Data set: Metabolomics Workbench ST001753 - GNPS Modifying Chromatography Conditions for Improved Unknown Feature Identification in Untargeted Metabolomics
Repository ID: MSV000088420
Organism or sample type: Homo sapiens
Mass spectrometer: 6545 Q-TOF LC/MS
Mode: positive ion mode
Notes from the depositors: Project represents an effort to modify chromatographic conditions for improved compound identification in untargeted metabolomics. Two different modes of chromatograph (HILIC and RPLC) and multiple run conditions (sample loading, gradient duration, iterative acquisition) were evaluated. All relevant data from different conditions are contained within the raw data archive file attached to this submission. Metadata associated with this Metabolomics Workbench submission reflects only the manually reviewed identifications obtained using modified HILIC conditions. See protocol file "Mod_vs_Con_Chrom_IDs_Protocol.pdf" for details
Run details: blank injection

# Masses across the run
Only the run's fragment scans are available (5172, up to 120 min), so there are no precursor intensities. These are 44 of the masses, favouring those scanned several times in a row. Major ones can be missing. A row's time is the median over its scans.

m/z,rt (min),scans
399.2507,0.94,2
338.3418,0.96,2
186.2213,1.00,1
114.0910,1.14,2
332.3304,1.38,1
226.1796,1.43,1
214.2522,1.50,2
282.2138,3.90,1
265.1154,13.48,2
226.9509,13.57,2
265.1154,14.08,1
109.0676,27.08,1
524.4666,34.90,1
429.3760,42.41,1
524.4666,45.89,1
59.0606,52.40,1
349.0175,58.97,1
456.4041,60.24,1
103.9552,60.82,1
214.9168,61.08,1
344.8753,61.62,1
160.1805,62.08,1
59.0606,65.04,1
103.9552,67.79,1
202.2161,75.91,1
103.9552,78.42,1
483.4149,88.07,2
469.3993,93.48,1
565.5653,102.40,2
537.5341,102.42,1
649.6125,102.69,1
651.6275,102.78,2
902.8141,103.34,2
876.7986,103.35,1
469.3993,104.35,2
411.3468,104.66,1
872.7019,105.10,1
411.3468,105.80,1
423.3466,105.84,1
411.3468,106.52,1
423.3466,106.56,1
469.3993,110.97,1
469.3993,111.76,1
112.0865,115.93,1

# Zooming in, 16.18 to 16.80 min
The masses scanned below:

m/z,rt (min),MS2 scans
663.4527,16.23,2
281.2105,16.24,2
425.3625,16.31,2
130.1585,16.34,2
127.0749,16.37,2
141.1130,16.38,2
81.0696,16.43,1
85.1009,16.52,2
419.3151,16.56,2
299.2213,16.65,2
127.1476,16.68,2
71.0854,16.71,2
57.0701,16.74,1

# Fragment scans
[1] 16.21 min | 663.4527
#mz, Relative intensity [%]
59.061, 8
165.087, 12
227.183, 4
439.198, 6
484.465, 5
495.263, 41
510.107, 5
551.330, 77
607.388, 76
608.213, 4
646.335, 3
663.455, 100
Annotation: Tentative composition C42H64O4P+. The call may need more than this one scan. (p = 0.60).
Ranked candidates for C42H63O4P [M+H]+: Tris(2,4-di-tert-butylphenyl)phosphate, CC(C)(C)c1ccc(OP(=O)(Oc2ccc(C(C)(C)C)cc2C(C)(C)C)Oc2ccc(C(C)(C)C)cc2C(C)(C)C)c(C(C)(C)C)c1, p=0.24; tris(3,5-ditert-butylphenyl) phosphate, CC(C)(C)c1cc(OP(=O)(Oc2cc(C(C)(C)C)cc(C(C)(C)C)c2)Oc2cc(C(C)(C)C)cc(C(C)(C)C)c2)cc(C(C)(C)C)c1, p=0.04; tris(2,4-dibutylphenyl) phosphate, CCCCc1ccc(OP(=O)(Oc2ccc(CCCC)cc2CCCC)Oc2ccc(CCCC)cc2CCCC)c(CCCC)c1, p=0.03; not listed, p=0.69
Assigned peaks: 551.330 C34H48O4P+; 607.388 C38H56O4P+ loss of C4H8; 663.455 C42H64O4P+ precursor

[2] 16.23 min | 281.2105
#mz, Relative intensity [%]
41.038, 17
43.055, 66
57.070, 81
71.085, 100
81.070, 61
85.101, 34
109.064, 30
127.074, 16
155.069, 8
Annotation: The ion is C17H29O3+. (p = 0.99).
Assigned peaks: 41.038 C3H5+; 43.055 C3H7+; 57.070 C4H9+; 71.085 C5H11+; 81.070 C6H9+; 85.101 C6H13+; 109.064 C7H9O+; 127.074 C7H11O2+

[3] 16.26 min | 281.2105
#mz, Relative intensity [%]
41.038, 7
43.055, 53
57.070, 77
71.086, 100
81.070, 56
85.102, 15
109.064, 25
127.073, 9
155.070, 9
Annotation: The ion is C17H29O3+. (p = 0.99).
Assigned peaks: 41.038 C3H5+; 43.055 C3H7+; 57.070 C4H9+; 71.086 C5H11+; 81.070 C6H9+; 85.102 C6H13+; 109.064 C7H9O+; 155.070 C8H11O3+

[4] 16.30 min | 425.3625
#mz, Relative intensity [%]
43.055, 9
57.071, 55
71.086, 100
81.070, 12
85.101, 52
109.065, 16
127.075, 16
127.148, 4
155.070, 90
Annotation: Level 2: DINCH | C26H48O4 | [M+H]+ | CC(C)CCCCCCOC(=O)C1CCCCC1C(=O)OCCCCCCC(C)C.
Assigned peaks: 57.071 C4H9+; 71.086 C5H11+; 81.070 C6H9+; 85.101 C6H13+; 109.065 C7H9O+; 127.075 C7H11O2+; 127.148 C9H19+; 155.070 C8H11O3+

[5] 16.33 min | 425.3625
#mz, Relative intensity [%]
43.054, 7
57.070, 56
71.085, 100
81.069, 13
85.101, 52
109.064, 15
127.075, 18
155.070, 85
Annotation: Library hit: DINCH; C26H48O4; [M+H]+; CC(C)CCCCCCOC(=O)C1CCCCC1C(=O)OCCCCCCC(C)C.
Assigned peaks: 57.070 C4H9+; 71.085 C5H11+; 81.069 C6H9+; 85.101 C6H13+; 109.064 C7H9O+; 127.075 C7H11O2+; 155.070 C8H11O3+

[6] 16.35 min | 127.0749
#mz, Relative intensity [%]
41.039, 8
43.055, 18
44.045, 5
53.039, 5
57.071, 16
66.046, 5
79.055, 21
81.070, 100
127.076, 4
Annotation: The ion is C7H11O2+. (p = 1.00).
Assigned peaks: 41.039 C3H5+ loss of C4H6O2; 43.055 C3H7+ loss of C4H4O2; 53.039 C4H5+ loss of C3H6O2; 57.071 C4H9+ loss of C3H2O2; 79.055 C6H7+ loss of CH4O2; 81.070 C6H9+ loss of CH2O2; 127.076 C7H11O2+ precursor

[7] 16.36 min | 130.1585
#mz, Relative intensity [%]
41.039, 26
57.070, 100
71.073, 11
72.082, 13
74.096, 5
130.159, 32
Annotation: The ion is C8H20N+. (p = 1.00). Class: Organonitrogen compounds.
Assigned peaks: 41.039 C3H5+; 57.070 C4H9+ loss of C4H11N; 74.096 C4H12N+ loss of C4H8; 130.159 C8H20N+ precursor

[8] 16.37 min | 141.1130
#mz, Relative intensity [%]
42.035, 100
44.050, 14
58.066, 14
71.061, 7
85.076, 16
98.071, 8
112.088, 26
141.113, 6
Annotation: [M+H]+, C6H12N4, C1N2CN3CN1CN(C2)C3, Methenamine [level 2]. Class: Organoheterocyclic compounds / Triazinanes.
Assigned peaks: 42.035 C2H4N+ loss of C4H9N3; 44.050 C2H6N+ loss of C4H7N3; 58.066 C3H8N+ loss of C3H5N3; 71.061 C3H7N2+ loss of C3H6N2; 85.076 C4H9N2+ loss of C2H4N2; 98.071 C4H8N3+ loss of C2H5N; 112.088 C5H10N3+ loss of CH3N; 141.113 C6H13N4+ precursor

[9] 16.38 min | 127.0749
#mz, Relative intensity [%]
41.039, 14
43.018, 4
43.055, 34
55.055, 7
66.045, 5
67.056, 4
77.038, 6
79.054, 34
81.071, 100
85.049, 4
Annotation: The ion is C7H11O2+. (p = 1.00).
Assigned peaks: 41.039 C3H5+ loss of C4H6O2; 43.018 C2H3O+ loss of C5H8O; 43.055 C3H7+ loss of C4H4O2; 55.055 C4H7+ loss of C3H4O2; 77.038 C6H5+; 79.054 C6H7+ loss of CH4O2; 81.071 C6H9+ loss of CH2O2

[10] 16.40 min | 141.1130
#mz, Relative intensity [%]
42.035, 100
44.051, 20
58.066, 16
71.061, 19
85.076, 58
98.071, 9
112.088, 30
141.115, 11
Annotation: [M+H]+ of Methenamine (C6H12N4); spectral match. C1N2CN3CN(C2)CN1C3. (Organoheterocyclic compounds > Triazinanes).
Assigned peaks: 58.066 C3H8N+ loss of C3H5N3; 71.061 C3H7N2+ loss of C3H6N2; 85.076 C4H9N2+ loss of C2H4N2; 98.071 C4H8N3+ loss of C2H5N; 112.088 C5H10N3+ loss of CH3N

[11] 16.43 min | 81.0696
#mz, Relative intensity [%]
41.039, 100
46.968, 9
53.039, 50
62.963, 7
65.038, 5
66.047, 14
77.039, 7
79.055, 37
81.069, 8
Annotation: Tentative composition C6H9+. (p = 0.73).
Assigned peaks: 41.039 C3H5+ loss of C3H4; 53.039 C4H5+ loss of C2H4; 65.038 C5H5+ loss of CH4; 81.069 C6H9+ precursor

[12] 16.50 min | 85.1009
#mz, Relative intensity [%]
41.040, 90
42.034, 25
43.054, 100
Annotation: The ion is C6H13+. May be an in-source fragment. (p = 0.92).
Assigned peaks: 41.040 C3H5+ loss of C3H8; 43.054 C3H7+ loss of C3H6

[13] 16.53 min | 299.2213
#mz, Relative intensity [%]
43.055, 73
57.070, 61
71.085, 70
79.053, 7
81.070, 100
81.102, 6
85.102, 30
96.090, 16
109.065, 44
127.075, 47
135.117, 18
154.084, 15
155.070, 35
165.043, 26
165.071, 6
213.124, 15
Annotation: C17H31O4+; most likely C17H30O4 as [M+H]+. No structure assigned. (p = 0.97).
Ranked candidates for C17H30O4 [M+H]+: 2-(7-methyloctoxycarbonyl)cyclohexane-1-carboxylic acid, CC(C)CCCCCCOC(=O)C1CCCCC1C(=O)O (in silico), p=0.07; Mono-isononyl-cyclohexane-1,2-dicarboxylate, CCCCC(C)CCCOC(=O)C1CCCCC1C(=O)O, p=0.05; not listed, p=0.88
Assigned peaks: 43.055 C3H7+; 57.070 C4H9+; 71.085 C5H11+; 79.053 C6H7+; 81.070 C6H9+; 109.065 C7H9O+; 127.075 C7H11O2+; 135.117 C10H15+; 155.070 C8H11O3+

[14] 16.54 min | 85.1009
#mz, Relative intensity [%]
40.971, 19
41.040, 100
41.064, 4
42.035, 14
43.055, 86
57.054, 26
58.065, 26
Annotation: The ion is C6H13+. May be an in-source fragment. (p = 0.98).
Assigned peaks: 41.040 C3H5+ loss of C3H8; 43.055 C3H7+ loss of C3H6

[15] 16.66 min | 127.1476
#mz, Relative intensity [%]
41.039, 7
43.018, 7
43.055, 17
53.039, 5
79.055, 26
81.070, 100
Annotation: Tentative composition C9H19+. The call may need more than this one scan. Much of the strong signal is not assigned to this ion.

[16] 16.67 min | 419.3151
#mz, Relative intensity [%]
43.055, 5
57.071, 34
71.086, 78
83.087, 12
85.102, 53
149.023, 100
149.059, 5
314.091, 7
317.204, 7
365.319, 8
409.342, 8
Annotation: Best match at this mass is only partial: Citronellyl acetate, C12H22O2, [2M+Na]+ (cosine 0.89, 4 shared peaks). Ranked ion formulas (unconfirmed): C26H43O4+ 0.81. Top candidate: [M+H]+ of C26H42O4. Under C26H43O4+: assigned ions: 149.059 C9H9O2+, 149.023 C8H5O3+, 85.102 C6H13+, 71.086 C5H11+, 57.071 C4H9+, 43.055 C3H7+.

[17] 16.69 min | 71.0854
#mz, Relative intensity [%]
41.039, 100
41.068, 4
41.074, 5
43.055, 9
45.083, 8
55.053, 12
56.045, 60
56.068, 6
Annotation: Tentative composition C5H11+. (p = 0.81).
Assigned peaks: 41.039 C3H5+ loss of C2H6; 43.055 C3H7+ loss of C2H4

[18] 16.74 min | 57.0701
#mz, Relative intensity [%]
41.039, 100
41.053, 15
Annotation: The ion is C4H9+. May be an in-source fragment. (p = 0.97).
Assigned peaks: 41.039 C3H5+ loss of CH4

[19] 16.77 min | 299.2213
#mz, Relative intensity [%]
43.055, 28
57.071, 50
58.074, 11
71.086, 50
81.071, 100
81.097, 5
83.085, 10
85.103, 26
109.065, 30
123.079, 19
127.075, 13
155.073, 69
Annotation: C17H31O4+; most likely C17H30O4 as [M+H]+. No structure assigned. (p = 0.98).
Ranked candidates for C17H30O4 [M+H]+: 2-(7-methyloctoxycarbonyl)cyclohexane-1-carboxylic acid, CC(C)CCCCCCOC(=O)C1CCCCC1C(=O)O (in silico), p=0.07; Mono-isononyl-cyclohexane-1,2-dicarboxylate, CCCCC(C)CCCOC(=O)C1CCCCC1C(=O)O, p=0.05; not listed, p=0.88
Assigned peaks: 43.055 C3H7+; 71.086 C5H11+; 81.071 C6H9+; 83.085 C6H11+; 109.065 C7H9O+; 127.075 C7H11O2+

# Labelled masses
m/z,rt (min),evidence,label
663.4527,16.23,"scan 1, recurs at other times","tentatively C42H64O4P+ (perhaps background, or a peak's tail)"
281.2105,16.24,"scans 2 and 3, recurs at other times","C17H29O3+ (perhaps background, or a peak's tail)"
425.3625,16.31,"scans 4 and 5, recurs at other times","putatively DINCH, C26H48O4 [M+H]+, usually a lab contaminant (perhaps background, or a peak's tail)"
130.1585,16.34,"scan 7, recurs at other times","C8H20N+ (perhaps background, or a peak's tail)"
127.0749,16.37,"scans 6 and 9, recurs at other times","C7H11O2+ (perhaps background, or a peak's tail)"
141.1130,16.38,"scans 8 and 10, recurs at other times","putatively Methenamine, C6H12N4 [M+H]+, usually a lab contaminant (perhaps background, or a peak's tail)"
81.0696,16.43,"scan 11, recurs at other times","tentatively C6H9+ (perhaps background, or a peak's tail)"
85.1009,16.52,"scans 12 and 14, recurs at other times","C6H13+ (perhaps background, or a peak's tail)"
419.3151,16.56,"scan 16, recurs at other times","not assigned (perhaps background, or a peak's tail)"
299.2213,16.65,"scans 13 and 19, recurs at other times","probably C17H30O4 [M+H]+ (perhaps background, or a peak's tail)"
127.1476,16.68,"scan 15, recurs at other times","tentatively C9H19+ (the spectrum may be mixed) (perhaps background, or a peak's tail)"
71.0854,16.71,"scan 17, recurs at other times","tentatively C5H11+ (perhaps background, or a peak's tail)"
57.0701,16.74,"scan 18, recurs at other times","probably C4H9+ (perhaps background, or a peak's tail)"